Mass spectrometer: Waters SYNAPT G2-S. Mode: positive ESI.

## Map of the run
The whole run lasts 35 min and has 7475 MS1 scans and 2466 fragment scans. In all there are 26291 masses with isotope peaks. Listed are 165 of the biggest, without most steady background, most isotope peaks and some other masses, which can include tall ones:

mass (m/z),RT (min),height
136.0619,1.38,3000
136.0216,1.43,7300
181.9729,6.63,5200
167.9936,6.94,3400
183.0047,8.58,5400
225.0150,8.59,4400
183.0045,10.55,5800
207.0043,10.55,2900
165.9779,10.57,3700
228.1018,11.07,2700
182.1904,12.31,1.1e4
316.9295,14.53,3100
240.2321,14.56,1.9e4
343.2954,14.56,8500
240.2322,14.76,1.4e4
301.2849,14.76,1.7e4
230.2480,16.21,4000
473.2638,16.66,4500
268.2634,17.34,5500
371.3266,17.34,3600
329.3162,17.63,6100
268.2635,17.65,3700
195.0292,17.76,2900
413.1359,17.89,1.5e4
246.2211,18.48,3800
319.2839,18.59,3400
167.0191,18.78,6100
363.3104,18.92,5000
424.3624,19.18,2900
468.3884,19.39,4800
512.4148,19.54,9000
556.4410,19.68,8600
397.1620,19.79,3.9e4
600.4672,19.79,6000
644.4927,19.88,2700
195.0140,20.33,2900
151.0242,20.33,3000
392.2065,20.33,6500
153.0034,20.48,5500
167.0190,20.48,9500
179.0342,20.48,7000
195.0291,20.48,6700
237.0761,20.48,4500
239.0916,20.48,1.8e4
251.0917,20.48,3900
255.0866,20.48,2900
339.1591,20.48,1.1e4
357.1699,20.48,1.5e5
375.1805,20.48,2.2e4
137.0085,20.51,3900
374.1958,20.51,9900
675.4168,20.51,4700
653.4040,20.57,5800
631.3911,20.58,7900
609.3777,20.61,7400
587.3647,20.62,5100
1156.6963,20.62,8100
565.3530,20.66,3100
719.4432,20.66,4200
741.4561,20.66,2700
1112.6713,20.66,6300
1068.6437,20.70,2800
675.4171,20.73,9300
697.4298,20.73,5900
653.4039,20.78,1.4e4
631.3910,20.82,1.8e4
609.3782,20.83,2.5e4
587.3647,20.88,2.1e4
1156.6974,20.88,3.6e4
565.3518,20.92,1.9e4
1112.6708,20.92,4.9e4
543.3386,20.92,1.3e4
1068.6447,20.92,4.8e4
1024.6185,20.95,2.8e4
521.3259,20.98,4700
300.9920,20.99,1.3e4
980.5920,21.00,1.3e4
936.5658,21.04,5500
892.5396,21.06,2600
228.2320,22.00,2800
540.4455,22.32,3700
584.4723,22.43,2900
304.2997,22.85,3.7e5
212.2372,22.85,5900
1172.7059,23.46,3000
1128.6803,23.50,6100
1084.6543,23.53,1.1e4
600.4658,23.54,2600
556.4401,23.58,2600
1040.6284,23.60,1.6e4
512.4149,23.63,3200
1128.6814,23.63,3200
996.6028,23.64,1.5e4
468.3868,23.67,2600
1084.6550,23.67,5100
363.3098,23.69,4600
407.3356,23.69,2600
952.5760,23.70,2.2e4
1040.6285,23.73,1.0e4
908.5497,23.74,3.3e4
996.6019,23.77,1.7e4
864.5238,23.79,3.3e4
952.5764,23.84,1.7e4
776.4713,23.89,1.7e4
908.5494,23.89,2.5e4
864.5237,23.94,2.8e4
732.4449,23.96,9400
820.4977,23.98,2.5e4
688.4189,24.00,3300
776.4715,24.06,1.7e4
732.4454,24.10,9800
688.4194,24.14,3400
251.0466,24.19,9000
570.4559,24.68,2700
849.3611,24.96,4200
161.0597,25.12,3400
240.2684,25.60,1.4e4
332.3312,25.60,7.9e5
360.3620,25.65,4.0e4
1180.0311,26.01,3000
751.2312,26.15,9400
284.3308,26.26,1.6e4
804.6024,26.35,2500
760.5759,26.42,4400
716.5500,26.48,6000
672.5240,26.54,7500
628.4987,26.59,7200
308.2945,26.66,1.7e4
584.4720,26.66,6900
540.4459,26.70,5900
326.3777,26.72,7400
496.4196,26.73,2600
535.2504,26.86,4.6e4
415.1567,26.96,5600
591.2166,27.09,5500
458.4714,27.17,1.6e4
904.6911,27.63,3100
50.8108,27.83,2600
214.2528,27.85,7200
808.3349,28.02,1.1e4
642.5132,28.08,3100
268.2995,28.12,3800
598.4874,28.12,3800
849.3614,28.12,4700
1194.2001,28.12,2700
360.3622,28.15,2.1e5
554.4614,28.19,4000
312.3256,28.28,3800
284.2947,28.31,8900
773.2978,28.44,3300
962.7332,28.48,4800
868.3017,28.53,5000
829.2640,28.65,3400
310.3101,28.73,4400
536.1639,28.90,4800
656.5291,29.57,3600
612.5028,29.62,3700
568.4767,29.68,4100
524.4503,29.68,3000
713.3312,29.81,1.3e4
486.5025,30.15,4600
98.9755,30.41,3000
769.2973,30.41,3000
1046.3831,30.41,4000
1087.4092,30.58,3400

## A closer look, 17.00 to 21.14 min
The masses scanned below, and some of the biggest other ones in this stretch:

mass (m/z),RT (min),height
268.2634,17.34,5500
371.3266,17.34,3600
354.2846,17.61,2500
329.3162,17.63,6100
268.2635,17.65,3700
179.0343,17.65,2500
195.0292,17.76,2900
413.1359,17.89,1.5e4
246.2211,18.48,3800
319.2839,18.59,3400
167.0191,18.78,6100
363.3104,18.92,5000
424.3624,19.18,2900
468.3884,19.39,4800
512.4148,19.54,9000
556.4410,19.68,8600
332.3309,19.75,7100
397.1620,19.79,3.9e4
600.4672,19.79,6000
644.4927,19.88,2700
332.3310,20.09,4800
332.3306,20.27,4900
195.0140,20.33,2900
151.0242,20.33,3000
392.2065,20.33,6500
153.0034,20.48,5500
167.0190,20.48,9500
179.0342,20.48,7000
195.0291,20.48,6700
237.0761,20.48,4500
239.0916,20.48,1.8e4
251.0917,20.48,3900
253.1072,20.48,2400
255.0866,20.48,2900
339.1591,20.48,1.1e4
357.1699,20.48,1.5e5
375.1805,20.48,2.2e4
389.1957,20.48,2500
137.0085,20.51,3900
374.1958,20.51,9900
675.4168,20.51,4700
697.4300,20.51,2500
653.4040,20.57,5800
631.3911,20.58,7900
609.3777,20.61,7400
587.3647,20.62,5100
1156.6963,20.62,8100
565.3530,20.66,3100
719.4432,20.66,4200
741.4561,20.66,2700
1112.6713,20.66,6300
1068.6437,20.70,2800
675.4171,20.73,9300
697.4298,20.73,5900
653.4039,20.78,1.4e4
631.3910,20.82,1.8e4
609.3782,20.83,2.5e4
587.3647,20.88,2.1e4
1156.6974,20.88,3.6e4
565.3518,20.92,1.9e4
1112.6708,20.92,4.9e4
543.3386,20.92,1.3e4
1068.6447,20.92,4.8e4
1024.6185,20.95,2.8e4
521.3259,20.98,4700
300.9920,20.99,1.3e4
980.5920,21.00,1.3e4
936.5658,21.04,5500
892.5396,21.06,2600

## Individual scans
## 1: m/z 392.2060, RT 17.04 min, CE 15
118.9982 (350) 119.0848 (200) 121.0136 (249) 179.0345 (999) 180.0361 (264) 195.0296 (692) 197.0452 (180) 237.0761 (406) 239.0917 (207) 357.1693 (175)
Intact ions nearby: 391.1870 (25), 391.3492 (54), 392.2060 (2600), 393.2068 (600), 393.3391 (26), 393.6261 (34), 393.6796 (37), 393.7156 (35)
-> Precursor loses H2O + NH3 to 357.1693. Tentative formulas, best first: C21H30NO6+ 0.56. Assuming C21H30NO6+: peaks explained: 357.1693 C21H25O5+, 239.0917 C12H15O5+, 237.0761 C12H13O5+, 197.0452 C9H9O5+, 195.0296 C9H7O5+, 179.0345 C9H7O4+, 121.0136 C3H5O5+, 119.0848 C9H11+, 118.9982 C3H3O5+. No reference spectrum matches.

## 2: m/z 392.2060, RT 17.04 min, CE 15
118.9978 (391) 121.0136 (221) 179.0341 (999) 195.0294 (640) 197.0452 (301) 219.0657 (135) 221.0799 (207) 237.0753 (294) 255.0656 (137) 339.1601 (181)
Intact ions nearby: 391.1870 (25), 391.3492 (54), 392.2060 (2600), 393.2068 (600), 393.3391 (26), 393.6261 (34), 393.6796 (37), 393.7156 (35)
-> Tentative formulas, best first: C21H30NO6+ 0.60. Assuming C21H30NO6+: assigned ions: 339.1601 C21H23O4+, 237.0753 C12H13O5+, 221.0799 C12H13O4+, 219.0657 C12H11O4+, 197.0452 C9H9O5+, 195.0294 C9H7O5+, 179.0341 C9H7O4+, 121.0136 C3H5O5+, 118.9978 C3H3O5+. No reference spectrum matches.

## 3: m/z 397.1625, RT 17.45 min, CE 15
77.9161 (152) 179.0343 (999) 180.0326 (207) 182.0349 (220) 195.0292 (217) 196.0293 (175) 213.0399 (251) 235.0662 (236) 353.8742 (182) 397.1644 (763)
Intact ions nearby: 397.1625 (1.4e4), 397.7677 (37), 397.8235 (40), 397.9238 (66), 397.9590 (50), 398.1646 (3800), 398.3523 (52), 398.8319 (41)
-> Tentative composition C23H25O6+.
Fragment ions: m/z 179.0343 C9H7O4+ | m/z 195.0292 C9H7O5+ | m/z 213.0399 C9H9O6+ | m/z 397.1644 C23H25O6+ (precursor)

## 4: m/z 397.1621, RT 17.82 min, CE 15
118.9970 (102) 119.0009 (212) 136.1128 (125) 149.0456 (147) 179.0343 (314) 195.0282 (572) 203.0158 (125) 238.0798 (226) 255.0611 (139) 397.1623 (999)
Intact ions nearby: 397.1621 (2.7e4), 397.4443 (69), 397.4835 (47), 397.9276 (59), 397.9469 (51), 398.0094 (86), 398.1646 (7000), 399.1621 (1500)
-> Formula: undetermined. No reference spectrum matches.

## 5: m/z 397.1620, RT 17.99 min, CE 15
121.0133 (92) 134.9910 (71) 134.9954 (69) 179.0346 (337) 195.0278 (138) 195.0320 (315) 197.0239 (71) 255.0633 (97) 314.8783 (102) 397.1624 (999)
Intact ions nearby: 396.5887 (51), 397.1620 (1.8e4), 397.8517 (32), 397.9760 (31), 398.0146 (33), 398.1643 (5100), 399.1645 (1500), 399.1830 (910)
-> Formula: undetermined. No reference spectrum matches.

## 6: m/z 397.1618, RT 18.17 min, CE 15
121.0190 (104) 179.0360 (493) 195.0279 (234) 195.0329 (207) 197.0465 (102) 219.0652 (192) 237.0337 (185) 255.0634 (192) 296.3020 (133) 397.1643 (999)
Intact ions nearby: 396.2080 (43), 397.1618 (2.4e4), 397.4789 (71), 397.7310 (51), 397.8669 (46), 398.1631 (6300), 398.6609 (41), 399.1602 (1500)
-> Formula: undetermined. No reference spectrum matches.

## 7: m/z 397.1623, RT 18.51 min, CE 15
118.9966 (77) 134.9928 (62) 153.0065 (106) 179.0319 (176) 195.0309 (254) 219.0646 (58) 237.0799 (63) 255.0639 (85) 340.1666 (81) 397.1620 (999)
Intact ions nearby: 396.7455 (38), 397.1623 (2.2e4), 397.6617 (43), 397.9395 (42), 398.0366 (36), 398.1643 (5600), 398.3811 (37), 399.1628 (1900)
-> Formula: undetermined. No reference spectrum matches.

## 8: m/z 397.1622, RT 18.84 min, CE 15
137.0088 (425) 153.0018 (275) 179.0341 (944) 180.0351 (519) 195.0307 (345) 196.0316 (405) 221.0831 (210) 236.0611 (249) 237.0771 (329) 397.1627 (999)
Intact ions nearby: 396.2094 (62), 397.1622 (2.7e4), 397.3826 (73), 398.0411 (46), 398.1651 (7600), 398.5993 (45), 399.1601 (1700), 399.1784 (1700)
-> Formula: undetermined. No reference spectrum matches.

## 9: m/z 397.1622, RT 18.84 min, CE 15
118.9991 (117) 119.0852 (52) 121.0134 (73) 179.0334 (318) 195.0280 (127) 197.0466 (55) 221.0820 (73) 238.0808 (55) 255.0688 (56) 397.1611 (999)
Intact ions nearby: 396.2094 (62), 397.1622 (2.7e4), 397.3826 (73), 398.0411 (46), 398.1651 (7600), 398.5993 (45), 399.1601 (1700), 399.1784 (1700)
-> Formula: undetermined. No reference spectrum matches.

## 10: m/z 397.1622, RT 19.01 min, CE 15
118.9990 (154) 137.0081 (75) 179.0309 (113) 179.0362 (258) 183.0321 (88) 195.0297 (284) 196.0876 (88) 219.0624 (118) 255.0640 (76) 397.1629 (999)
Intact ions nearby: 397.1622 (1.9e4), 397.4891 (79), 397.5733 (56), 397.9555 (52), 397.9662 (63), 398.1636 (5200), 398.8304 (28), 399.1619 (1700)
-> Formula: undetermined. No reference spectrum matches.

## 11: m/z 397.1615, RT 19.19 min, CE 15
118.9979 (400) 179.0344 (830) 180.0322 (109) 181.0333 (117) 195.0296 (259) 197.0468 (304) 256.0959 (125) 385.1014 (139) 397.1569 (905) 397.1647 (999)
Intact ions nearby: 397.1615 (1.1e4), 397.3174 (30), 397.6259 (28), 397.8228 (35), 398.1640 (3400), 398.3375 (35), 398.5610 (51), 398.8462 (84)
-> Formula: undetermined. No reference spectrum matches.

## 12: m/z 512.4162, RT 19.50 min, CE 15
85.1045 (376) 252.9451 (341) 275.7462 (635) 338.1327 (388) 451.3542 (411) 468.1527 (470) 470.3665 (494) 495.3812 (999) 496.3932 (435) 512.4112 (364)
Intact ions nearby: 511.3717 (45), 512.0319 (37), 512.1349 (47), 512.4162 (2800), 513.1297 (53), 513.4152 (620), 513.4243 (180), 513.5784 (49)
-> Tentative composition C26H58NO8+. This spectrum alone may not be enough to confirm it. Some main peaks are unassigned, so the spectrum may be mixed.

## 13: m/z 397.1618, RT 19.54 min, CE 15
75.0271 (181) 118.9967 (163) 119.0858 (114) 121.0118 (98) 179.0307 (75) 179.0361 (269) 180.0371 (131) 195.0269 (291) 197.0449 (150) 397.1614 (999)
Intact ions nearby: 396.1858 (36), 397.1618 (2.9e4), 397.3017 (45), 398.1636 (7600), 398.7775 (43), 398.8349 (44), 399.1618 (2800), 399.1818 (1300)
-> Formula: undetermined. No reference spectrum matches.

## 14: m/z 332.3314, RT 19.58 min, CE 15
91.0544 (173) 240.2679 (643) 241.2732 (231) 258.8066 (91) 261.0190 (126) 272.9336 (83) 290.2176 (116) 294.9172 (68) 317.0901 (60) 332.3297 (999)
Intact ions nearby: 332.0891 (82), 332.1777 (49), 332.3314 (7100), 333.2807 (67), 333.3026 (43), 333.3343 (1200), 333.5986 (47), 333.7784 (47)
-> [M]+ of C23H42N; a weak lead is Benzyl-dimethyl-tetradecylammonium, CCCCCCCCCCCCCC[N+](C)(C)Cc1ccccc1 or something close to it. Class: Benzene and substituted derivatives. A better scan would help confirm this.
Fragment ions: m/z 91.0544 C7H7+ | m/z 240.2679 C16H34N+ | m/z 332.3297 C23H42N+ (precursor)

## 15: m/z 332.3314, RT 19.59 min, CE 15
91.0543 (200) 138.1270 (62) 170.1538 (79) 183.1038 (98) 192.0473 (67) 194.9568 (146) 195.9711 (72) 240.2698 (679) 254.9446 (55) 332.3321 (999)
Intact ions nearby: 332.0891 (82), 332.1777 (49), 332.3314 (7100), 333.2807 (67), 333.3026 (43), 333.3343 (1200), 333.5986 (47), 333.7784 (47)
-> [M]+ of C23H42N; a weak lead is Benzyl-dimethyl-tetradecylammonium, CCCCCCCCCCCCCC[N+](C)(C)Cc1ccccc1 or something close to it. Class: Benzene and substituted derivatives. A better scan would help confirm this.
Fragment ions: m/z 91.0543 C7H7+ | m/z 138.1270 C9H16N+ | m/z 240.2698 C16H34N+ | m/z 332.3321 C23H42N+ (precursor)

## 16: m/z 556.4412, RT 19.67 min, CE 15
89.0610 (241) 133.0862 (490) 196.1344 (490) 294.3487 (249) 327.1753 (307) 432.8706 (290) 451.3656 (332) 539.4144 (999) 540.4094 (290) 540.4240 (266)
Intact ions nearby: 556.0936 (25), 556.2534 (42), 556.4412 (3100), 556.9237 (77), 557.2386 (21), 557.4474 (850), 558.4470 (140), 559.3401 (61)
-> Tentative composition C28H62NO9+.
Fragment ions: m/z 89.0610 C4H9O2+ | m/z 133.0862 C6H13O3+ | m/z 196.1344 C11H18NO2+ | m/z 451.3656 C24H51O7+ | m/z 539.4144 C28H59O9+ | m/z 540.4094 C27H58NO9+

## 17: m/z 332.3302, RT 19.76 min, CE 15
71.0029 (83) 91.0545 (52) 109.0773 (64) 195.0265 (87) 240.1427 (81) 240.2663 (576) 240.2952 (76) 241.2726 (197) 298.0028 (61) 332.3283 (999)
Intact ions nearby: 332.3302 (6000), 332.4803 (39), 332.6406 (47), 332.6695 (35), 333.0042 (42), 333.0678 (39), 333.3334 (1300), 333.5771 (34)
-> [M]+ of C23H42N; a weak lead is Benzyl-dimethyl-tetradecylammonium, CCCCCCCCCCCCCC[N+](C)(C)Cc1ccccc1 or something close to it.
Fragment ions: m/z 91.0545 C7H7+ | m/z 240.2663 C16H34N+ | m/z 332.3283 C23H42N+ (precursor)

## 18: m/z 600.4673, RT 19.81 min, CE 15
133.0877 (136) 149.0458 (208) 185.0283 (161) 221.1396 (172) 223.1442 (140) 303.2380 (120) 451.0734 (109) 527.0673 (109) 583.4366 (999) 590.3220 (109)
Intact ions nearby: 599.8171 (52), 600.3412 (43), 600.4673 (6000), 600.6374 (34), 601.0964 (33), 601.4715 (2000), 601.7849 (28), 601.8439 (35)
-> Tentative composition C30H66NO10+. A better scan would help confirm this.
Fragment ions: m/z 185.0283 C4H9O8+ | m/z 583.4366 C30H63O10+

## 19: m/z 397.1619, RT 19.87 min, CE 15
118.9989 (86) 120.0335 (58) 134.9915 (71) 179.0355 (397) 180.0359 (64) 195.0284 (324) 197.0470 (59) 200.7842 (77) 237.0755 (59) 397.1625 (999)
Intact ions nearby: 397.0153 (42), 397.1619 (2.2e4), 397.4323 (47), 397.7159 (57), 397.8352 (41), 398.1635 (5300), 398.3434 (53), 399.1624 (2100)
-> Formula: undetermined. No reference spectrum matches.

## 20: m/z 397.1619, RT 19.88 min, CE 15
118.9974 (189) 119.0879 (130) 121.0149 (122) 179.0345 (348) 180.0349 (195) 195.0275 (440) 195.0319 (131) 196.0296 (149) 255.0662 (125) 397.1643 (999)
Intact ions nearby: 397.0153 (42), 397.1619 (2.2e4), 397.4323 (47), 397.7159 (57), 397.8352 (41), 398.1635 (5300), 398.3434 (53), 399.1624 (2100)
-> Formula: undetermined. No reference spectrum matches.

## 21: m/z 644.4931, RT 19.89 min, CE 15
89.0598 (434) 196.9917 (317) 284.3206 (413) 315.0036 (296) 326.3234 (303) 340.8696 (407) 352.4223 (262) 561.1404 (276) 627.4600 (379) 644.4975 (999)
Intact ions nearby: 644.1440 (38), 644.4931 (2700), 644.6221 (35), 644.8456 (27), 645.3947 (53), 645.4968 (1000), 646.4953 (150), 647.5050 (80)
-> Precursor loses NH3 to 627.4600. Formula: undetermined. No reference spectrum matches.

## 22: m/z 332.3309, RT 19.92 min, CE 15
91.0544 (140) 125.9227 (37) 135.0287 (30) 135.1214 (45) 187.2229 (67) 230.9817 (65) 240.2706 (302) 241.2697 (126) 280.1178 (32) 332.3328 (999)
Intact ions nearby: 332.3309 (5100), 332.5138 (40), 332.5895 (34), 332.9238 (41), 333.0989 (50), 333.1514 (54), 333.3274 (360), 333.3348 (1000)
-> Composition C23H42N+; not identified further. A better scan would help confirm this.

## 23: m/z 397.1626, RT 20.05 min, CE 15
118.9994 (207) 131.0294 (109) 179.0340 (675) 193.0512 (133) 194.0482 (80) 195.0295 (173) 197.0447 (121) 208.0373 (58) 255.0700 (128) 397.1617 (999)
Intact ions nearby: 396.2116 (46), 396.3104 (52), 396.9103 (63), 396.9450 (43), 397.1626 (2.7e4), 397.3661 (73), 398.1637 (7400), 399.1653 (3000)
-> Tentative composition C23H25O6+.
Fragment ions: m/z 179.0340 C9H7O4+ | m/z 195.0295 C9H7O5+ | m/z 197.0447 C9H9O5+ | m/z 397.1617 C23H25O6+ (precursor)

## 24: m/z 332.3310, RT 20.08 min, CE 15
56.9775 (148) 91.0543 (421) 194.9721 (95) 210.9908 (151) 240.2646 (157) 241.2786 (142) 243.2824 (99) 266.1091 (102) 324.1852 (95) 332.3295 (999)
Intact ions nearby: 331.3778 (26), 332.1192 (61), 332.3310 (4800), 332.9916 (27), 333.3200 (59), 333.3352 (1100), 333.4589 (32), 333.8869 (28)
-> [M]+ of C23H42N; a weak lead is Benzyl-dimethyl-tetradecylammonium, CCCCCCCCCCCCCC[N+](C)(C)Cc1ccccc1 or something close to it.

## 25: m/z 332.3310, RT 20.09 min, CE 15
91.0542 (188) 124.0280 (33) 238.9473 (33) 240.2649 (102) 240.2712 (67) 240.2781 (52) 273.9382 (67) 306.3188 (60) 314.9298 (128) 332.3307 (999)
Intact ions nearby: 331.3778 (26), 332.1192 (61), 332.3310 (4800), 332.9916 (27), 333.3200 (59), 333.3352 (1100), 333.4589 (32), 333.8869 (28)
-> [M]+ of C23H42N; a weak lead is Benzyl-dimethyl-tetradecylammonium, CCCCCCCCCCCCCC[N+](C)(C)Cc1ccccc1 or something close to it.

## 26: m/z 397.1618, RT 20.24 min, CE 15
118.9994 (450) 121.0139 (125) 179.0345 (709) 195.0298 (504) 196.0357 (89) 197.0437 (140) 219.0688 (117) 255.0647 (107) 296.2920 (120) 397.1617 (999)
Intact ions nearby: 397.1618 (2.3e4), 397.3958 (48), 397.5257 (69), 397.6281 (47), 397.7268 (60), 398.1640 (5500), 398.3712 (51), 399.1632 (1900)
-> Formula: undetermined. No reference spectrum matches.

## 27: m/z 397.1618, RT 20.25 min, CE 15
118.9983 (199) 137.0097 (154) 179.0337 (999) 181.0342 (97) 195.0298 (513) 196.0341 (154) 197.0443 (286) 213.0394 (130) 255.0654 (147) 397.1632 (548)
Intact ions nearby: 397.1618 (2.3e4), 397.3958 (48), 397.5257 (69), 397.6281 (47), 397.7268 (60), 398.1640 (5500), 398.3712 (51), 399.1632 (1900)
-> Formula: undetermined. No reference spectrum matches.

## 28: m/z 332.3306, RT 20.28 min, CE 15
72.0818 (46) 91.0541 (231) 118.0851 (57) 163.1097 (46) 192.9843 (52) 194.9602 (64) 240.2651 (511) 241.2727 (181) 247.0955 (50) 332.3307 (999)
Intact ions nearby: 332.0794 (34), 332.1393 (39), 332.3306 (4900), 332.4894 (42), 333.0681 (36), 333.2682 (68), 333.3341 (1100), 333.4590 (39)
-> [M]+ of C23H42N; a weak lead is Benzyl-dimethyl-tetradecylammonium, CCCCCCCCCCCCCC[N+](C)(C)Cc1ccccc1 or something close to it. A better scan would help confirm this.
Fragment ions: m/z 72.0818 C4H10N+ | m/z 91.0541 C7H7+ | m/z 240.2651 C16H34N+ | m/z 332.3307 C23H42N+ (precursor)

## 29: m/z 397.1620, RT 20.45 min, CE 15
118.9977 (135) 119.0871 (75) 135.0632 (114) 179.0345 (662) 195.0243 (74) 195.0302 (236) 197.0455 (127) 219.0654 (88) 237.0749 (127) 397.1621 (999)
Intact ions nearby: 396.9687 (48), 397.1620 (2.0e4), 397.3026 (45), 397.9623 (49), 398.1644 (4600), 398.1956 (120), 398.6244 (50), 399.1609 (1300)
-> Formula: undetermined. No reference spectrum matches.

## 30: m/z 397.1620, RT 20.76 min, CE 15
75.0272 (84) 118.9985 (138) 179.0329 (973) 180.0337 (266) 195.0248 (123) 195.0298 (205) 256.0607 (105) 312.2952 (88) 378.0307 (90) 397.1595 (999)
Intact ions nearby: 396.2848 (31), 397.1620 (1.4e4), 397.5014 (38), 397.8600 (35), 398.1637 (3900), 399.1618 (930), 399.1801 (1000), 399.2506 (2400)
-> Formula: undetermined. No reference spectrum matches.

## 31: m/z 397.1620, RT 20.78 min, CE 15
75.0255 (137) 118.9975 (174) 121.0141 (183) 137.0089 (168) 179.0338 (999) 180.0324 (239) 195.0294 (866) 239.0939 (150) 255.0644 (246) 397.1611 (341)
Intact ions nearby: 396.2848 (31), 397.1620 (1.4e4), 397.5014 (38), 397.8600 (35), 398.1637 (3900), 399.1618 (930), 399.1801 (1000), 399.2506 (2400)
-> Formula: undetermined. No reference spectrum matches.

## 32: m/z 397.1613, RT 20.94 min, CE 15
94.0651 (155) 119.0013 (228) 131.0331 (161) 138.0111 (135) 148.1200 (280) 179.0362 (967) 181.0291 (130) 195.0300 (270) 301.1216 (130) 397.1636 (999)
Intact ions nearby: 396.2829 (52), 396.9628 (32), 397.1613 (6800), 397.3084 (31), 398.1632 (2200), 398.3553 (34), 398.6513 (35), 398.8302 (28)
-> Formula: undetermined. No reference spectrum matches.

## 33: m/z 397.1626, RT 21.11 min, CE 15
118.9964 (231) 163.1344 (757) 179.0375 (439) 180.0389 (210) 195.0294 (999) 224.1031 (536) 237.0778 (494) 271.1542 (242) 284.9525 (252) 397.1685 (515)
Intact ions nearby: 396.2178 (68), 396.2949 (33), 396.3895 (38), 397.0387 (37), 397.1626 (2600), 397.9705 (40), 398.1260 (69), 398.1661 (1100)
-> Formula: undetermined. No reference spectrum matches.

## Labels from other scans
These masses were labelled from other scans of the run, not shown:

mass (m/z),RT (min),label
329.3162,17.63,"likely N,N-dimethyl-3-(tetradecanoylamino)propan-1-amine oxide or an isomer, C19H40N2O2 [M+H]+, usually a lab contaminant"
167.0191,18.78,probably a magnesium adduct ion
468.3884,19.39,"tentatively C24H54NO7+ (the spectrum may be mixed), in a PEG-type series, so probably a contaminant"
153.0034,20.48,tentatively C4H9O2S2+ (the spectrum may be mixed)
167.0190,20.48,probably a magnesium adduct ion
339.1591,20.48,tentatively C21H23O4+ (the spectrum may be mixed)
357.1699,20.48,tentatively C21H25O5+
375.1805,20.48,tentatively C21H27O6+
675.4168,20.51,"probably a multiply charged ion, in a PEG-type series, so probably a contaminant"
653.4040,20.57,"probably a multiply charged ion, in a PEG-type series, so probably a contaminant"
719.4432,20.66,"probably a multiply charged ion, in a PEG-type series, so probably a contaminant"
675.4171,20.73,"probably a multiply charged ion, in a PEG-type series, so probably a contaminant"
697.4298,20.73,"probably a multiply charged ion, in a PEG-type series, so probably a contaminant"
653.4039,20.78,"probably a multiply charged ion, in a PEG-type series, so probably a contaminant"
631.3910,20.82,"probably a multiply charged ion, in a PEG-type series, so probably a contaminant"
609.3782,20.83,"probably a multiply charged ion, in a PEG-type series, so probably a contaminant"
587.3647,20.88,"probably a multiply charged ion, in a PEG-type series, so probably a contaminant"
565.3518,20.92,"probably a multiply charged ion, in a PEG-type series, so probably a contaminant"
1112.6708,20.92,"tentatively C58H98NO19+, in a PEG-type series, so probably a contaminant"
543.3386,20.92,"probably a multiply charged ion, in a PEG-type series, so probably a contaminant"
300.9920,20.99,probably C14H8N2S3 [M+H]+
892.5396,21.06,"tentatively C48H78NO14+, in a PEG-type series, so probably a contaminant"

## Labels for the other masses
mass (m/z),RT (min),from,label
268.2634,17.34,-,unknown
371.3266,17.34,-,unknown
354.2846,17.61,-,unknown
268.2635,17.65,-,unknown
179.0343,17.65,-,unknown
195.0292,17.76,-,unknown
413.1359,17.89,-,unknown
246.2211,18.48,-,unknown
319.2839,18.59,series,"likely an ethoxylated polymer, one of a series 44.026 Da apart in neutral mass"
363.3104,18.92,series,"likely an ethoxylated polymer, one of a series 44.026 Da apart in neutral mass"
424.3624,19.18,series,"likely an ethoxylated polymer, one of a series 44.026 Da apart in neutral mass"
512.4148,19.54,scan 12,"tentatively C26H58NO8+ (the spectrum may be mixed), in a PEG-type series, so probably a contaminant"
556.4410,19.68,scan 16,"tentatively C28H62NO9+, in a PEG-type series, so probably a contaminant"
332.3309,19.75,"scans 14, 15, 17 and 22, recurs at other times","tentatively Benzyl-dimethyl-tetradecylammonium or an isomer, C23H42N [M]+, usually a lab contaminant (perhaps background, or a peak's tail)"
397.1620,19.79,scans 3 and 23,tentatively C23H25O6+
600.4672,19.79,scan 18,"tentatively C30H66NO10+, in a PEG-type series, so probably a contaminant"
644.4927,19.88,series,"likely an ethoxylated polymer, one of a series 44.026 Da apart in neutral mass"
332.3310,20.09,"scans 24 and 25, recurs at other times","tentatively Benzyl-dimethyl-tetradecylammonium or an isomer, C23H42N [M]+, usually a lab contaminant (perhaps background, or a peak's tail)"
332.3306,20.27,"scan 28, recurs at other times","tentatively Benzyl-dimethyl-tetradecylammonium or an isomer, C23H42N [M]+, usually a lab contaminant (perhaps background, or a peak's tail)"
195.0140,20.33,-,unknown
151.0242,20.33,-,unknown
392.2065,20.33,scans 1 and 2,unknown
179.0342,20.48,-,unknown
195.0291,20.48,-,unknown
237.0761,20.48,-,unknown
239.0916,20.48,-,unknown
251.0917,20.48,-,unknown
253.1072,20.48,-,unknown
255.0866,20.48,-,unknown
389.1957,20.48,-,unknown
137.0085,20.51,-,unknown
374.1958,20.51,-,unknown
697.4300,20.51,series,"likely an ethoxylated polymer, one of a series 44.026 Da apart in neutral mass"
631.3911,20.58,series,"likely an ethoxylated polymer, one of a series 44.026 Da apart in neutral mass"
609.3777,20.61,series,"likely an ethoxylated polymer, one of a series 44.026 Da apart in neutral mass"
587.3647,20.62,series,"likely an ethoxylated polymer, one of a series 44.026 Da apart in neutral mass"
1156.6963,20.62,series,"likely an ethoxylated polymer, one of a series 44.026 Da apart in neutral mass"
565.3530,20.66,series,"likely an ethoxylated polymer, one of a series 44.026 Da apart in neutral mass"
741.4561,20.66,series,"likely an ethoxylated polymer, one of a series 44.026 Da apart in neutral mass"
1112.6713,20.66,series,"likely an ethoxylated polymer, one of a series 44.026 Da apart in neutral mass"
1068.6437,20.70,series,"likely an ethoxylated polymer, one of a series 44.026 Da apart in neutral mass"
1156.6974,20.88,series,"likely an ethoxylated polymer, one of a series 44.026 Da apart in neutral mass"
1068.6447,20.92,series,"likely an ethoxylated polymer, one of a series 44.026 Da apart in neutral mass"
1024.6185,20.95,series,"likely an ethoxylated polymer, one of a series 44.026 Da apart in neutral mass"
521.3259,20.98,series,"likely an ethoxylated polymer, one of a series 44.026 Da apart in neutral mass"
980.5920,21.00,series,"likely an ethoxylated polymer, one of a series 44.026 Da apart in neutral mass"
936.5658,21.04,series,"likely an ethoxylated polymer, one of a series 44.026 Da apart in neutral mass"